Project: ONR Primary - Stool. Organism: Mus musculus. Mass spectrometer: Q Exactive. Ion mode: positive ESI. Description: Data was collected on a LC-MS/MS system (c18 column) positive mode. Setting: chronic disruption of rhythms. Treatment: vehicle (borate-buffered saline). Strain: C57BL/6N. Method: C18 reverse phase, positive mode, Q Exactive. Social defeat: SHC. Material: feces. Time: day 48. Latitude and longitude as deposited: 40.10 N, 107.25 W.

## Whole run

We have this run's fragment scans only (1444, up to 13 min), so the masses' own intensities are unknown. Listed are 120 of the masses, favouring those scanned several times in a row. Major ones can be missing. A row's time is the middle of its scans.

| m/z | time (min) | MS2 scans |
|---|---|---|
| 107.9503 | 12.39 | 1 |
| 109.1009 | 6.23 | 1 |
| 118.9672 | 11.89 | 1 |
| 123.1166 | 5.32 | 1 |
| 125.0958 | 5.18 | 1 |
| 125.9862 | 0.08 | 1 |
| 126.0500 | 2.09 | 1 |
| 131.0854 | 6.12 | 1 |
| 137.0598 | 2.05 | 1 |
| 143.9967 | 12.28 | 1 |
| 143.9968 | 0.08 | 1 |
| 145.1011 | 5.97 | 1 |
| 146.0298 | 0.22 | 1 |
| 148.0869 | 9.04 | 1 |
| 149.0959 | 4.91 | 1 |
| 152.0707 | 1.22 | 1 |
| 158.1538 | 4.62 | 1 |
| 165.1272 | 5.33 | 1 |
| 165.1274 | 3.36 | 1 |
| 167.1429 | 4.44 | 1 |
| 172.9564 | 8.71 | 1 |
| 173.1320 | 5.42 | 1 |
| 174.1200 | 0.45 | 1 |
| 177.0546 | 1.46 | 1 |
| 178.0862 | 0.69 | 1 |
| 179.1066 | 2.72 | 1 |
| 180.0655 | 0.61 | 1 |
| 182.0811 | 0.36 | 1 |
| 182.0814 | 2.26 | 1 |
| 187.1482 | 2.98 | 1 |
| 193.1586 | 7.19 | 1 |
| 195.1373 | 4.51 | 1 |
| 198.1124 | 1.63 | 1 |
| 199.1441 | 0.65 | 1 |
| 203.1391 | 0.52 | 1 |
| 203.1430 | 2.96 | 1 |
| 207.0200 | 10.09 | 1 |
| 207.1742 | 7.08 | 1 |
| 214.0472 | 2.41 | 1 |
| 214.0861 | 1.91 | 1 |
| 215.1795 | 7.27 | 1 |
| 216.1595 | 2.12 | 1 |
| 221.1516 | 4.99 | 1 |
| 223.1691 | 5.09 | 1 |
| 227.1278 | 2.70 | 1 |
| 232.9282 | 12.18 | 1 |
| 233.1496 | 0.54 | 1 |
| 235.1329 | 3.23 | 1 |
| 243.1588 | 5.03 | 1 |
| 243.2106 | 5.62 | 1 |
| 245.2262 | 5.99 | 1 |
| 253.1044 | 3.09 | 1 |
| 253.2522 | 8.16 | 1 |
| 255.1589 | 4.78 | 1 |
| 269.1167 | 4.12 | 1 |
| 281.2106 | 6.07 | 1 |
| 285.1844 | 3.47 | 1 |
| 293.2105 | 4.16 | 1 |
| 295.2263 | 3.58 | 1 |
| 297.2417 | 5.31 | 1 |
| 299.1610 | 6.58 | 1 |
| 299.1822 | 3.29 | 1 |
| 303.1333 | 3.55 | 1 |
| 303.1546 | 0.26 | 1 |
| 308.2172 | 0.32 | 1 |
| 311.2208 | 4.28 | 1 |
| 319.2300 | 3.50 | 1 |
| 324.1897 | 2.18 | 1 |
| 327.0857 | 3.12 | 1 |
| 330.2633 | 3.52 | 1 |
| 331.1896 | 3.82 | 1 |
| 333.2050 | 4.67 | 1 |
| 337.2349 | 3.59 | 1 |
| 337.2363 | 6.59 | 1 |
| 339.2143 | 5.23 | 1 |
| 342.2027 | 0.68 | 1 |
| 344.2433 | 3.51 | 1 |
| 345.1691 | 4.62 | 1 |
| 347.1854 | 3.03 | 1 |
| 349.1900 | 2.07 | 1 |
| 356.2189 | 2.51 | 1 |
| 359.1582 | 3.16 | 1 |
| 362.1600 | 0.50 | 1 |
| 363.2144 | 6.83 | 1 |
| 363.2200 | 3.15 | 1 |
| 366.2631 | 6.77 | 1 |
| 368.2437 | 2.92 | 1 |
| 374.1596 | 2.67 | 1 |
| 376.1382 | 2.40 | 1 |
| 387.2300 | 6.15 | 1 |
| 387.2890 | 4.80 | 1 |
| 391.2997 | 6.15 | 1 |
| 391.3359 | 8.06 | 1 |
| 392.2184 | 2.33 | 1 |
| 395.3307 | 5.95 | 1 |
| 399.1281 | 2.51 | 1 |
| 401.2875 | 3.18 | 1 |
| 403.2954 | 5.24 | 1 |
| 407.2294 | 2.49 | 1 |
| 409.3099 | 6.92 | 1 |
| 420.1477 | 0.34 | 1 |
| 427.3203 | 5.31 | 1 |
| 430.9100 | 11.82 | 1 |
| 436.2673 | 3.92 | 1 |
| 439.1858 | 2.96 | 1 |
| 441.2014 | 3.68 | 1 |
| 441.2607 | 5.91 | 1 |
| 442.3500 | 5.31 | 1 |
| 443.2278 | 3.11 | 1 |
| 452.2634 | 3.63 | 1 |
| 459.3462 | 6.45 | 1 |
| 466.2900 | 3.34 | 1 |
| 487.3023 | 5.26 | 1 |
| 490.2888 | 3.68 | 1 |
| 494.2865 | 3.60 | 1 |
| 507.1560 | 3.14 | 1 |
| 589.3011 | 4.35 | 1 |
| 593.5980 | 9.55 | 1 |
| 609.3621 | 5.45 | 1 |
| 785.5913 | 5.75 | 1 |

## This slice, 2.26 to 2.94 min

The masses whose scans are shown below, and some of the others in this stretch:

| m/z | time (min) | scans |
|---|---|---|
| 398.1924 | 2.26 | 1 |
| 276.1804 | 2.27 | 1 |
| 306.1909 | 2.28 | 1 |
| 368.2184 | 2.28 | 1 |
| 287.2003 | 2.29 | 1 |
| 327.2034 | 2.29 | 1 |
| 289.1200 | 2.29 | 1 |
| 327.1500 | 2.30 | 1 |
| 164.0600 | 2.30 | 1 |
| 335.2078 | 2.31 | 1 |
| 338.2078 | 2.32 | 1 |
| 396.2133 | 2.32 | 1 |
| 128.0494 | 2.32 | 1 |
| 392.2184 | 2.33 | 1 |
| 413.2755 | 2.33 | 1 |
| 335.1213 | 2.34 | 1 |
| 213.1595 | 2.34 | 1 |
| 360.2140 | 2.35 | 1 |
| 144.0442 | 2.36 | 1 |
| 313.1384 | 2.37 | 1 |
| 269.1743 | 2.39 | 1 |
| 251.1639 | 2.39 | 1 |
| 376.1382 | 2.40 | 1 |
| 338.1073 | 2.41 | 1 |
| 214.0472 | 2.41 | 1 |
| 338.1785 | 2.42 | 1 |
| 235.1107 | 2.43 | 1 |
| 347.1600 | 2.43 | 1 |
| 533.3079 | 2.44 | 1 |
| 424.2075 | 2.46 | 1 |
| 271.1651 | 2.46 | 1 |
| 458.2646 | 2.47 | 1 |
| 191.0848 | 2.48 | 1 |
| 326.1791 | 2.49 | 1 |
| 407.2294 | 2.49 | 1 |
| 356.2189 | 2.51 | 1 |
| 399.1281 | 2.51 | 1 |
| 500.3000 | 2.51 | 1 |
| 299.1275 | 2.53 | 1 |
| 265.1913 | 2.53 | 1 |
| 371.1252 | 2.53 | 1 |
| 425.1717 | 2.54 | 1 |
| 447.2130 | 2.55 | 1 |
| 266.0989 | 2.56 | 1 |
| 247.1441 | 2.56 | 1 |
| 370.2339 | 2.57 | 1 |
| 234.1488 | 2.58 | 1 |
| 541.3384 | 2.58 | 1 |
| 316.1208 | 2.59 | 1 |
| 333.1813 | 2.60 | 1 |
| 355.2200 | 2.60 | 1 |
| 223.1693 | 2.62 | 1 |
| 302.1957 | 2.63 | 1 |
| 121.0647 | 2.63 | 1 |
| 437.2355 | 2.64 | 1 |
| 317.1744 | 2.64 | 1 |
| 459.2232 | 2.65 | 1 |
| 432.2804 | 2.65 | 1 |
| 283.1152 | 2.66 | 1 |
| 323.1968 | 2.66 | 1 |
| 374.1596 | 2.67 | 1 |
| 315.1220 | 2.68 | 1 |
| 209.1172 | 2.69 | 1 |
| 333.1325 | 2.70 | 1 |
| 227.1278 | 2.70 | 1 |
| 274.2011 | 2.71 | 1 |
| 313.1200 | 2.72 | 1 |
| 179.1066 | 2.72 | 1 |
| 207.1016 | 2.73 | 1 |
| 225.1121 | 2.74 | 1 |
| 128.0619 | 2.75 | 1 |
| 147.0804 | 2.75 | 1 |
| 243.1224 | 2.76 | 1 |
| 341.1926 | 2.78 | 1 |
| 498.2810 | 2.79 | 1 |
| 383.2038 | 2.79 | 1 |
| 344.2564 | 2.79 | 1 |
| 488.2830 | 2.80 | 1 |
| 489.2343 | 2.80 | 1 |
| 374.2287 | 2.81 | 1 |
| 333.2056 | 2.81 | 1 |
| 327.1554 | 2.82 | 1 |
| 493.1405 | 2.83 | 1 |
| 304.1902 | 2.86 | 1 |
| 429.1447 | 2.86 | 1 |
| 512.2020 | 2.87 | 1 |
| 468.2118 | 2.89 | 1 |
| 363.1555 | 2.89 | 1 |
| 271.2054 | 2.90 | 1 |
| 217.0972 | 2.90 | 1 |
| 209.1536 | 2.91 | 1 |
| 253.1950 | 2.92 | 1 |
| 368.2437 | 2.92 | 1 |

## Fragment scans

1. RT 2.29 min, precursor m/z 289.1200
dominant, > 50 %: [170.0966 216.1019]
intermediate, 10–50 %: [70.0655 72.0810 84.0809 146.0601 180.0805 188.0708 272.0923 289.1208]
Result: By mass alone: 170.0966 C12H12N+, 84.0809 C5H10N+, 72.0810 C4H10N+, 70.0655 C4H8N+.

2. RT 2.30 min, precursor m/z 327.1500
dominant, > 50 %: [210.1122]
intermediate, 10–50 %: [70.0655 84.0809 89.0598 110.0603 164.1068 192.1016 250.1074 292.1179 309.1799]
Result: By mass alone: 164.1068 C10H14NO+, 110.0603 C6H8NO+, 89.0598 C4H9O2+, 84.0809 C5H10N+, 70.0655 C4H8N+.

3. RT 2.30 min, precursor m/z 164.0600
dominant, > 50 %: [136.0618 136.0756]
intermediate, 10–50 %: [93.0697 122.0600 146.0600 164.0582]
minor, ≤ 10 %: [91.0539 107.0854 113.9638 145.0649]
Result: Not annotated.

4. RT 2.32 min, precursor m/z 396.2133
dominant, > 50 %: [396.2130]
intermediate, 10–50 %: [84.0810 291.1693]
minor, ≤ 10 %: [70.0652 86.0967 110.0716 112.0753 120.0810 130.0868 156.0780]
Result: C19H30N3O6+; most likely C19H29N3O6 as [M+H]+. No structure assigned. A better scan would help confirm this. Estimated probability 0.72.
Possible structures for C19H29N3O6 [M+H]+ (probability):
Thr-Leu-Tyr, CC(C)CC(NC(=O)C(N)C(C)O)C(=O)NC(Cc1ccc(O)cc1)C(=O)O 19%
Thr-Ile-Tyr, CCC(C)C(NC(=O)C(N)C(C)O)C(=O)NC(Cc1ccc(O)cc1)C(=O)O 8%
none of these 73%
Peaks:
396.2130 C19H30N3O6+ (precursor)
291.1693 C16H23N2O3+
130.0868 C6H12NO2+
120.0810 C8H10N+
112.0753 C6H10NO+
110.0716 C5H8N3+
86.0967 C5H12N+
84.0810 C5H10N+
70.0652 C4H8N+

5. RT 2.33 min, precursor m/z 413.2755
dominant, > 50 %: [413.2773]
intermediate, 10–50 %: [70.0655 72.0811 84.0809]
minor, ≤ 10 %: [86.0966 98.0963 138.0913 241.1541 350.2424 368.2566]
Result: Candidate ion formulas, none certain: C20H37N4O5+ 0.64. The first would be C20H36N4O5 as [M+H]+. If C20H37N4O5+: fragments: 350.2424 C19H32N3O3+, 241.1541 C12H21N2O3+, 138.0913 C8H12NO+, 98.0963 C6H12N+, 86.0966 C5H12N+, 84.0809 C5H10N+, 72.0811 C4H10N+, 70.0655 C4H8N+.

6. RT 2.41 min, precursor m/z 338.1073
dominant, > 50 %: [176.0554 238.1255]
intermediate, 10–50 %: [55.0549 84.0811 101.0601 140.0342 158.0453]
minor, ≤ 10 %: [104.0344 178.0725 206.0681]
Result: Mass differences fit C6H10O5 to 176.0554, C6H12O6 to 158.0453. By mass alone: 140.0342 C6H6NO3+, 104.0344 C3H6NO3+, 101.0601 C5H9O2+, 84.0811 C5H10N+, 55.0549 C4H7+.

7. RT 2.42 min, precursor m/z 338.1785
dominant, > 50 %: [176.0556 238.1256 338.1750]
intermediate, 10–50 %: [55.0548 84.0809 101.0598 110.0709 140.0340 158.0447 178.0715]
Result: By mass alone: 140.0340 C6H6NO3+, 110.0709 C5H8N3+, 101.0598 C5H9O2+, 84.0809 C5H10N+, 55.0548 C4H7+.

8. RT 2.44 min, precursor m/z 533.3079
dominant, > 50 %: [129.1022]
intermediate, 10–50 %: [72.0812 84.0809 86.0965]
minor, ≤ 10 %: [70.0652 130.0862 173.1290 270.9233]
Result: Candidate ion formulas, none certain: C26H41N6O6+ 0.27. By mass alone: 130.0862 C6H12NO2+, 129.1022 C6H13N2O+, 86.0965 C5H12N+, 84.0809 C5H10N+, 72.0812 C4H10N+, 70.0652 C4H8N+.

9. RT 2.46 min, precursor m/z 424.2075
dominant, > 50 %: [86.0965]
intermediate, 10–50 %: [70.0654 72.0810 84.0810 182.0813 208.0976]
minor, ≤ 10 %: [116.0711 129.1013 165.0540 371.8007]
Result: Best ion formula, uncertain: C20H30N3O7+. The call may need more than this one scan. Estimated probability 0.55.
Possible structures for C20H29N3O7 [M+H]+ (probability):
Ile-Tyr-Glu, CCC(C)C(N)C(=O)NC(Cc1ccc(O)cc1)C(=O)NC(CCC(=O)O)C(=O)O 23%
Leu-Tyr-Glu, CC(C)CC(N)C(=O)NC(Cc1ccc(O)cc1)C(=O)NC(CCC(=O)O)C(=O)O 4%
none of these 73%
Peaks:
208.0976 C11H14NO3+
182.0813 C9H12NO3+
165.0540 C9H9O3+
129.1013 C6H13N2O+
116.0711 C5H10NO2+
86.0965 C5H12N+
84.0810 C5H10N+
72.0810 C4H10N+
70.0654 C4H8N+

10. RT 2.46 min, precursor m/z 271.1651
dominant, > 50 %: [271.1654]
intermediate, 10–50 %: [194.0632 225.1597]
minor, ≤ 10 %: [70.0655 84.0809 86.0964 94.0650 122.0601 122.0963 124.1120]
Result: Best ion formula, uncertain: C13H23N2O4+. A better scan would help confirm this.

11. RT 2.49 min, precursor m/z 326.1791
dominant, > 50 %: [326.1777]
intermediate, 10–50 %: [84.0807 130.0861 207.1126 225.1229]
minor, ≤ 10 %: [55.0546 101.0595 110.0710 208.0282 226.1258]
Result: By mass alone: 130.0861 C6H12NO2+, 110.0710 C5H8N3+, 101.0595 C5H9O2+, 84.0807 C5H10N+, 55.0546 C4H7+.

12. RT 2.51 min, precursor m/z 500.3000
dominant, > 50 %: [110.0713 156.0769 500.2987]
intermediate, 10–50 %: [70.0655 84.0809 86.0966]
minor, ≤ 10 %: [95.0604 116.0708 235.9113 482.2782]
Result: By mass alone: 156.0769 C6H10N3O2+, 116.0708 C5H10NO2+, 110.0713 C5H8N3+, 95.0604 C5H7N2+, 86.0966 C5H12N+, 84.0809 C5H10N+, 70.0655 C4H8N+.

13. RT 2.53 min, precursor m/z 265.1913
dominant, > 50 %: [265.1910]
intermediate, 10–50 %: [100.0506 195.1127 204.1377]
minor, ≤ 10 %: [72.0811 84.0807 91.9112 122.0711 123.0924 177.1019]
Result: By mass alone: 84.0807 C5H10N+, 72.0811 C4H10N+.

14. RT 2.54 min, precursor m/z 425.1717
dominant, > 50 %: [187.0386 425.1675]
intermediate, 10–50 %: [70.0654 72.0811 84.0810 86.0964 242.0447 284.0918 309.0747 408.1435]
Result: Candidate ion formulas, none certain: C23H25N2O6+ 0.31. By mass alone: 86.0964 C5H12N+, 84.0810 C5H10N+, 72.0811 C4H10N+, 70.0654 C4H8N+.

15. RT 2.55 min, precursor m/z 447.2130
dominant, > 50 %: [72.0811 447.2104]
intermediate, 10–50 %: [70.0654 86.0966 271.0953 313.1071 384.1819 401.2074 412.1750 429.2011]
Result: Candidate ion formulas, none certain: C23H31N2O7+ 0.83. The first would be C23H30N2O7 as [M+H]+. If C23H31N2O7+: assigned ions: 429.2011 C23H29N2O6+, 412.1750 C23H26NO6+, 401.2074 C22H29N2O5+, 384.1819 C22H26NO5+, 313.1071 C18H17O5+, 271.0953 C16H15O4+, 86.0966 C5H12N+, 72.0811 C4H10N+, 70.0654 C4H8N+. Mass differences fit CH2O2 to 401.2074.

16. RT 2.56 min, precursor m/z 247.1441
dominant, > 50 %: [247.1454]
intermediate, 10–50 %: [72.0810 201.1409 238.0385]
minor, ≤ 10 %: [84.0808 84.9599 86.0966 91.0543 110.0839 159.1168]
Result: Best ion formula, uncertain: C14H19N2O2+. A better scan would help confirm this. Estimated probability 0.86.
Peaks:
247.1454 C14H19N2O2+ (precursor)
159.1168 C12H15+ (C2H4N2O2 lost)
91.0543 C7H7+
86.0966 C5H12N+
84.0808 C5H10N+
72.0810 C4H10N+

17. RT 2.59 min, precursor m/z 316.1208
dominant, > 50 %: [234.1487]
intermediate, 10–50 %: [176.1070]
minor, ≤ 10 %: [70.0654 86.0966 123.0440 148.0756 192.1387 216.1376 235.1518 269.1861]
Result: Best ion formula, uncertain: C14H22NO5S+. Estimated probability 0.58.
Peaks:
234.1487 C14H20NO2+ (H2O3S lost)
216.1376 C14H18NO+
192.1387 C12H18NO+
176.1070 C11H14NO+
148.0756 C9H10NO+
123.0440 C7H7O2+
86.0966 C5H12N+
70.0654 C4H8N+

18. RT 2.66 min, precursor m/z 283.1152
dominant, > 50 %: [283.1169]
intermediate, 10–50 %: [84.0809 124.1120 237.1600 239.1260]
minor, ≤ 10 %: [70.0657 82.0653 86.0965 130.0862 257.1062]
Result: Mass differences fit CO2 to 239.1260. By mass alone: 130.0862 C6H12NO2+, 124.1120 C8H14N+, 86.0965 C5H12N+, 84.0809 C5H10N+, 82.0653 C5H8N+, 70.0657 C4H8N+.

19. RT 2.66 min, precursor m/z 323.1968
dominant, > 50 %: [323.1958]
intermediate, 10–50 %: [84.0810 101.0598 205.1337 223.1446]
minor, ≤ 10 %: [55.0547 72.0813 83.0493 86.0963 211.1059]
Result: Candidate ion formulas, none certain: C17H27N2O4+ 0.83. The first would be C17H26N2O4 as [M+H]+. If C17H27N2O4+: assigned product ions: 223.1446 C12H19N2O2+, 205.1337 C12H17N2O+, 101.0598 C5H9O2+, 86.0963 C5H12N+, 84.0810 C5H10N+, 83.0493 C5H7O+, 72.0813 C4H10N+, 55.0547 C4H7+.

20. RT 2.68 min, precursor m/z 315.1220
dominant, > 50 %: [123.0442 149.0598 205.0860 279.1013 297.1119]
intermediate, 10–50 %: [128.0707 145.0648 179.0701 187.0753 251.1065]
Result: C18H19O5+; most likely C18H18O5 as [M+H]+. No structure assigned. Estimated probability 0.79.
Possible structures for C18H18O5 [M+H]+ (probability):
4-Hydroxyenterolactone, O=C1OCC(Cc2cccc(O)c2)C1Cc1ccc(O)c(O)c1 14%
4'-Hydroxyenterolactone, O=C1OCC(Cc2ccc(O)c(O)c2)C1Cc1cccc(O)c1 11%
5-Hydroxyenterolactone, O=C1OCC(Cc2cccc(O)c2)C1Cc1cc(O)cc(O)c1 5%
2'-Hydroxyenterolactone, O=C1OCC(Cc2cccc(O)c2O)C1Cc1cccc(O)c1 5%
2-Hydroxyenterolactone, O=C1OCC(Cc2cccc(O)c2)C1Cc1cccc(O)c1O 4%
none of these 61%
Peaks:
297.1119 C18H17O4+ (H2O lost)
279.1013 C18H15O3+ (2 H2O lost)
251.1065 C17H15O2+ (CH2O2 + H2O lost)
205.0860 C12H13O3+
187.0753 C12H11O2+
179.0701 C10H11O3+
149.0598 C9H9O2+
145.0648 C10H9O+
123.0442 C7H7O2+

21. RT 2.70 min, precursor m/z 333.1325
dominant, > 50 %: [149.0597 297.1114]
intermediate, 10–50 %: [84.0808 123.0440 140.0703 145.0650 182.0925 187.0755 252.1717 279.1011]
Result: Mass differences fit 2 H2O to 297.1114, 3 H2O to 279.1011, C6H10O4 to 187.0755. By mass alone: 140.0703 C7H10NO2+, 123.0440 C7H7O2+, 84.0808 C5H10N+.

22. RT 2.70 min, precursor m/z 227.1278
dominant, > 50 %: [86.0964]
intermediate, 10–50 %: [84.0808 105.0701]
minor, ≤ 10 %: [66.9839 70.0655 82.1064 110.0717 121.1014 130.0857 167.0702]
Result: By mass alone: 121.1014 C9H13+, 105.0701 C8H9+, 86.0964 C5H12N+, 84.0808 C5H10N+, 70.0655 C4H8N+.

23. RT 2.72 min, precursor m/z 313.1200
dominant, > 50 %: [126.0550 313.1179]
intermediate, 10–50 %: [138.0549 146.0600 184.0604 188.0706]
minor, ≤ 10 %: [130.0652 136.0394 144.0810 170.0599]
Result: Candidate ion formulas, none certain: C14H21N2O4S+ 0.30. By mass alone: 144.0810 C10H10N+, 138.0549 C7H8NO2+, 130.0652 C9H8N+, 126.0550 C6H8NO2+.

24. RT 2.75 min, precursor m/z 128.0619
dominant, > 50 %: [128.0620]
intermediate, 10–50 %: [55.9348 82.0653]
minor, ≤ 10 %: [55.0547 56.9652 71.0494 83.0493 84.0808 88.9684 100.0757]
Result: Likely inorganic or metal-containing ion. A better scan would help confirm this. Estimated probability 0.78.

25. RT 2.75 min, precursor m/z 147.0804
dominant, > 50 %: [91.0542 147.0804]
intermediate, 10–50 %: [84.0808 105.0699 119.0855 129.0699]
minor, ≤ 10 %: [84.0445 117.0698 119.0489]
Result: Mass differences fit H2O to 129.0699, CO to 119.0855, C2H2O to 105.0699. By mass alone: 129.0699 C10H9+, 119.0855 C9H11+, 117.0698 C9H9+, 105.0699 C8H9+, 91.0542 C7H7+, 84.0808 C5H10N+.

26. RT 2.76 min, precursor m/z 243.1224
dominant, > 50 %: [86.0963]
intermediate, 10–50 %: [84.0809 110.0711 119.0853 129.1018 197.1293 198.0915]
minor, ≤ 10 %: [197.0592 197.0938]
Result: By mass alone: 119.0853 C9H11+, 110.0711 C5H8N3+, 86.0963 C5H12N+, 84.0809 C5H10N+.

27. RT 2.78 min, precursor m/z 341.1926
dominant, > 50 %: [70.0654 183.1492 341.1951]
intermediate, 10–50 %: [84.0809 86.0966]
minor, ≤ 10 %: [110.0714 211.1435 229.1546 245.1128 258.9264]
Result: Candidate ion formulas, none certain: C14H25N6O4+ 0.40. By mass alone: 110.0714 C5H8N3+, 86.0966 C5H12N+, 84.0809 C5H10N+, 70.0654 C4H8N+.

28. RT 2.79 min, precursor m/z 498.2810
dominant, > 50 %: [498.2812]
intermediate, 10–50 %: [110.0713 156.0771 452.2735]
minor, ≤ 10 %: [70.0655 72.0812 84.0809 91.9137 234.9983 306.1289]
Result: By mass alone: 110.0713 C5H8N3+, 84.0809 C5H10N+, 72.0812 C4H10N+, 70.0655 C4H8N+.

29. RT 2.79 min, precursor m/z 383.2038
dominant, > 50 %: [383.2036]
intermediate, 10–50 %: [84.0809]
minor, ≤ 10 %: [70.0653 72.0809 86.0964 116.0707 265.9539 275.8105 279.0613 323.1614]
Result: By mass alone: 116.0707 C5H10NO2+, 86.0964 C5H12N+, 84.0809 C5H10N+, 72.0809 C4H10N+, 70.0653 C4H8N+.

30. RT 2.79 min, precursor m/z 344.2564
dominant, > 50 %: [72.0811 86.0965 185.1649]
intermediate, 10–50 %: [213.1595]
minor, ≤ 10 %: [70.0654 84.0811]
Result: By mass alone: 86.0965 C5H12N+, 72.0811 C4H10N+.

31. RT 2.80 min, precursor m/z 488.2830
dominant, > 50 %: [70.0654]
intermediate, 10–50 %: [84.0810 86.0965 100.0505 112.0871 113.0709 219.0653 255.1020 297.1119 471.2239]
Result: By mass alone: 113.0709 C5H9N2O+, 112.0871 C5H10N3+, 100.0505 C3H6N3O+, 86.0965 C5H12N+, 84.0810 C5H10N+, 70.0654 C4H8N+.

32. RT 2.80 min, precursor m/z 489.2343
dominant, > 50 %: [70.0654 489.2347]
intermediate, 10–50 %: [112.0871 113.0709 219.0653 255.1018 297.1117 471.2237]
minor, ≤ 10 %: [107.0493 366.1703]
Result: Best ion formula, uncertain: C24H33N4O7+. A better scan would help confirm this. Estimated probability 0.71.
Peaks:
489.2347 C24H33N4O7+ (precursor)
471.2237 C24H31N4O6+ (H2O lost)
366.1703 C22H24NO4+
297.1117 C18H17O4+
255.1018 C16H15O3+
219.0653 C12H11O4+
113.0709 C5H9N2O+
112.0871 C5H10N3+
107.0493 C7H7O+
70.0654 C4H8N+

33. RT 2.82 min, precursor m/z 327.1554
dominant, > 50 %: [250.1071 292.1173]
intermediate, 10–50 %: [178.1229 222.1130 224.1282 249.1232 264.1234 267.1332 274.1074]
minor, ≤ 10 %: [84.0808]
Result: The ion is C18H24NaO4+. This ion alone may not settle the call. Much of the strong signal is not assigned to this ion.

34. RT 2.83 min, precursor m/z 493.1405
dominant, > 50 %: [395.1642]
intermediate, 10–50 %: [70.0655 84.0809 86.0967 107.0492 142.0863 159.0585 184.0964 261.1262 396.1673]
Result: C19H30N2O9PS+; most likely C19H29N2O9PS as [M+H]+. No structure assigned. A better scan would help confirm this. Estimated probability 0.83.
Possible structures for C19H29N2O9PS [M+H]+ (probability):
CC(C)(COP(=O)(O)O)C(O)C(=O)NCCC(=O)NCCSC(=O)Cc1ccc(O)cc1 (in silico) 15%
none of these 85%
Peaks:
395.1642 C19H27N2O5S+ (H3PO4 lost)
261.1262 C11H21N2O3S+
184.0964 C9H14NO3+
159.0585 C6H11N2OS+
142.0863 C7H12NO2+
107.0492 C7H7O+
86.0967 C5H12N+
84.0809 C5H10N+
70.0655 C4H8N+

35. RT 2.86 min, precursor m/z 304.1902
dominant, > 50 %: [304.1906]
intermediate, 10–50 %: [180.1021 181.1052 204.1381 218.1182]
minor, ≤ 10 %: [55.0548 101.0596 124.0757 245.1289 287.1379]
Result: Best ion formula, uncertain: C18H26NO3+. Estimated probability 0.76.
Peaks:
304.1906 C18H26NO3+ (precursor)
218.1182 C13H16NO2+ (C5H10O lost)
204.1381 C13H18NO+
180.1021 C10H14NO2+
124.0757 C7H10NO+
101.0596 C5H9O2+
55.0548 C4H7+

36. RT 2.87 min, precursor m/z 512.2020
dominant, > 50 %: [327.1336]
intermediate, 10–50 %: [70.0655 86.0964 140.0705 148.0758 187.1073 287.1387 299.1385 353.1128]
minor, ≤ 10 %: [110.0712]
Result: Best ion formula, uncertain: C26H30N3O8+. Estimated probability 0.75.
Peaks:
353.1128 C19H17N2O5+
327.1336 C18H19N2O4+
299.1385 C17H19N2O3+
287.1387 C16H19N2O3+
187.1073 C8H15N2O3+
148.0758 C9H10NO+
140.0705 C7H10NO2+
110.0712 C5H8N3+
86.0964 C5H12N+
70.0655 C4H8N+

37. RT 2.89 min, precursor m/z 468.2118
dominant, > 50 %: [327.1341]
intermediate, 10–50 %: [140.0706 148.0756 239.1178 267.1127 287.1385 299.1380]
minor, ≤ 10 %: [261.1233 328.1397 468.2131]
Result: Candidate ion formulas, none certain: C25H30N3O6+ 0.54; C21H36NNaO7P+ 0.15. The first would be C25H29N3O6 as [M+H]+. If C25H30N3O6+: assigned product ions: 327.1341 C18H19N2O4+, 299.1380 C17H19N2O3+, 287.1385 C16H19N2O3+, 267.1127 C16H15N2O2+, 261.1233 C14H17N2O3+, 239.1178 C15H15N2O+, 148.0756 C9H10NO+, 140.0706 C7H10NO2+.

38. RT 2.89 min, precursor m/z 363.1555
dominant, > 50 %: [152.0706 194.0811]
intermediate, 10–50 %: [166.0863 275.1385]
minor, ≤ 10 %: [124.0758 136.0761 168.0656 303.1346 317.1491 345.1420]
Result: Best ion formula, uncertain: C18H23N2O6+. Estimated probability 0.50.
Peaks:
317.1491 C17H21N2O4+ (CH2O2 lost)
303.1346 C16H19N2O4+ (C2H4O2 lost)
275.1385 C15H19N2O3+ (C3H4O3 lost)
194.0811 C10H12NO3+
168.0656 C8H10NO3+
166.0863 C9H12NO2+
152.0706 C8H10NO2+
136.0761 C8H10NO+
124.0758 C7H10NO+

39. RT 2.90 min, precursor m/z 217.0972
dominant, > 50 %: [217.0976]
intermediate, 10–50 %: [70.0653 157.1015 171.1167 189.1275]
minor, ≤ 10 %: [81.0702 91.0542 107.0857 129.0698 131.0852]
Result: Best ion formula, uncertain: C12H13N2O2+. A better scan would help confirm this.

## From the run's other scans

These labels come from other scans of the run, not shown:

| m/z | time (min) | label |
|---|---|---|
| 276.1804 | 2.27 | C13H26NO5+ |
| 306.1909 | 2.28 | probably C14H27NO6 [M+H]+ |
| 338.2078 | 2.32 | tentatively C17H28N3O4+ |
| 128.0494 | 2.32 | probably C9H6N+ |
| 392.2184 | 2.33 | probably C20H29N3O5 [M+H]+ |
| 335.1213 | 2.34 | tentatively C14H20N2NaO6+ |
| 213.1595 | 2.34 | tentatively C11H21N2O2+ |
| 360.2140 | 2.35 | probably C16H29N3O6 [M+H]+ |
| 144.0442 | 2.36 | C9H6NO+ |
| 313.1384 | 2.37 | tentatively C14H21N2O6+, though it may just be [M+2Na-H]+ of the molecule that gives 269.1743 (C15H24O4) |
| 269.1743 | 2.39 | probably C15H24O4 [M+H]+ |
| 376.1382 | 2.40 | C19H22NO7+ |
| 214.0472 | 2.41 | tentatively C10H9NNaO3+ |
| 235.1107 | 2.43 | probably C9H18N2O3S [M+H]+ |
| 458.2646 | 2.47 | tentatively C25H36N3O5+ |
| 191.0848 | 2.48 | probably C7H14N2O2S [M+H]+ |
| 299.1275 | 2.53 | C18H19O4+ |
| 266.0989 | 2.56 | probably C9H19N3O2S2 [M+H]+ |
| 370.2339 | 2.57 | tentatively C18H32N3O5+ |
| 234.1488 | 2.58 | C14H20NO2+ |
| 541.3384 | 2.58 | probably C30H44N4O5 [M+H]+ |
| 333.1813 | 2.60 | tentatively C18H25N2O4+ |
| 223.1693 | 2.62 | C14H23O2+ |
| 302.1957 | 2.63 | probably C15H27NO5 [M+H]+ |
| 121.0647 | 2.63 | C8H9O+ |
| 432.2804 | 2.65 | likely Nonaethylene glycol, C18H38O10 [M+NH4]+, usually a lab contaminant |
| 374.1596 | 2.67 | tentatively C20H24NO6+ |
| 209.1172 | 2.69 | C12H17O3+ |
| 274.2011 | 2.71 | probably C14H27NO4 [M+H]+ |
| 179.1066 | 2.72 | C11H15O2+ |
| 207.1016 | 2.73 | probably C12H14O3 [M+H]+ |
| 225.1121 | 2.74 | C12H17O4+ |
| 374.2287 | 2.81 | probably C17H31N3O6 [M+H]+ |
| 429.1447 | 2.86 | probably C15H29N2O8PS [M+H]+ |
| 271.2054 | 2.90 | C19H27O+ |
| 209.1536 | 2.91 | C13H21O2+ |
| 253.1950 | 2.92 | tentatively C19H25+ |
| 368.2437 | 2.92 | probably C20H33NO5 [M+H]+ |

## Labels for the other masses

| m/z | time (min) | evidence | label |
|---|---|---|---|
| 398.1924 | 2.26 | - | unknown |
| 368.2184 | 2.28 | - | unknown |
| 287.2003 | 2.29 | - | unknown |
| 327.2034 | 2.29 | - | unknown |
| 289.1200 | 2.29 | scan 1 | unknown |
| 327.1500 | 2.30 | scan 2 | unknown |
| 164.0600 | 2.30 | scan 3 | unknown |
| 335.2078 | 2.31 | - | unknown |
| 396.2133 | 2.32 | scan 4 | probably C19H29N3O6 [M+H]+ |
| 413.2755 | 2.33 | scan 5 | unknown |
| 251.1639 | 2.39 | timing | probably [M+H-H2O]+ of the molecule that gives 269.1743 (C15H24O4) |
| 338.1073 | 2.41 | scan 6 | unknown |
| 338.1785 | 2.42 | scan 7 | unknown |
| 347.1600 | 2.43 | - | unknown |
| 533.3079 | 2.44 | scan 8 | unknown |
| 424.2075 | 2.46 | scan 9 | tentatively C20H30N3O7+ |
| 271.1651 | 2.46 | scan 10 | tentatively C13H23N2O4+ |
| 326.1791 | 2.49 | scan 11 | unknown |
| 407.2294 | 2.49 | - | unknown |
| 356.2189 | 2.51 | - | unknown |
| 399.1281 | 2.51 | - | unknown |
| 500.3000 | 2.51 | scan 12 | unknown |
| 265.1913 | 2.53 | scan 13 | unknown |
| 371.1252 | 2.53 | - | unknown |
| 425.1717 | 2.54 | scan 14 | unknown |
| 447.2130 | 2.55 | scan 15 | unknown |
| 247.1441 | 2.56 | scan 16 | tentatively C14H19N2O2+ |
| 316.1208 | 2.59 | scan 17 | tentatively C14H22NO5S+ |
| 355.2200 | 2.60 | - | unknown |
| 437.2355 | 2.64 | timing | probably [M+Na]+ of the molecule that gives 432.2804 (likely Nonaethylene glycol), usually a lab contaminant |
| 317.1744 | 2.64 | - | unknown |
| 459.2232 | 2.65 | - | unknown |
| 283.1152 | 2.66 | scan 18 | unknown |
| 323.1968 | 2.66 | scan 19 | unknown |
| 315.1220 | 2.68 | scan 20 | probably C18H18O5 [M+H]+ |
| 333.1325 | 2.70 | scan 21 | unknown |
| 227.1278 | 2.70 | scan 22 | unknown |
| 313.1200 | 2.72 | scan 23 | unknown |
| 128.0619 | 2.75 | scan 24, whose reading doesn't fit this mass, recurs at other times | unknown (perhaps background, or a peak's tail) |
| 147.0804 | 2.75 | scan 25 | unknown |
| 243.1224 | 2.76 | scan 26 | unknown |
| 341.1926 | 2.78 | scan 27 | unknown |
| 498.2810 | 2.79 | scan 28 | unknown |
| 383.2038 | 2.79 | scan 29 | unknown |
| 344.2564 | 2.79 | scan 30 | unknown |
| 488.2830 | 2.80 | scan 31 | unknown |
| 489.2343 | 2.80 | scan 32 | tentatively C24H33N4O7+ |
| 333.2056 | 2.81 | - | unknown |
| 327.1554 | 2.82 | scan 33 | probably C18H24NaO4+ (the spectrum may be mixed) |
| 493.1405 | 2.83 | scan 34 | probably C19H29N2O9PS [M+H]+ |
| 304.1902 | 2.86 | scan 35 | tentatively C18H26NO3+ |
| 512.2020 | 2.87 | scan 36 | tentatively C26H30N3O8+ |
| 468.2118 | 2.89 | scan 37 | unknown |
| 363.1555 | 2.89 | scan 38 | tentatively C18H23N2O6+ |
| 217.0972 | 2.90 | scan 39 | tentatively C12H13N2O2+ |

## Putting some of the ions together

- At 2.39 min, 2 masses probably come from one molecule, C15H24O4: 269.1743 [M+H]+ and 251.1639 [M+H-H2O]+.
- At 2.65 min, 2 masses probably come from one molecule, likely Nonaethylene glycol (C18H38O10), usually a lab contaminant: 432.2804 [M+NH4]+ and 437.2355 [M+Na]+.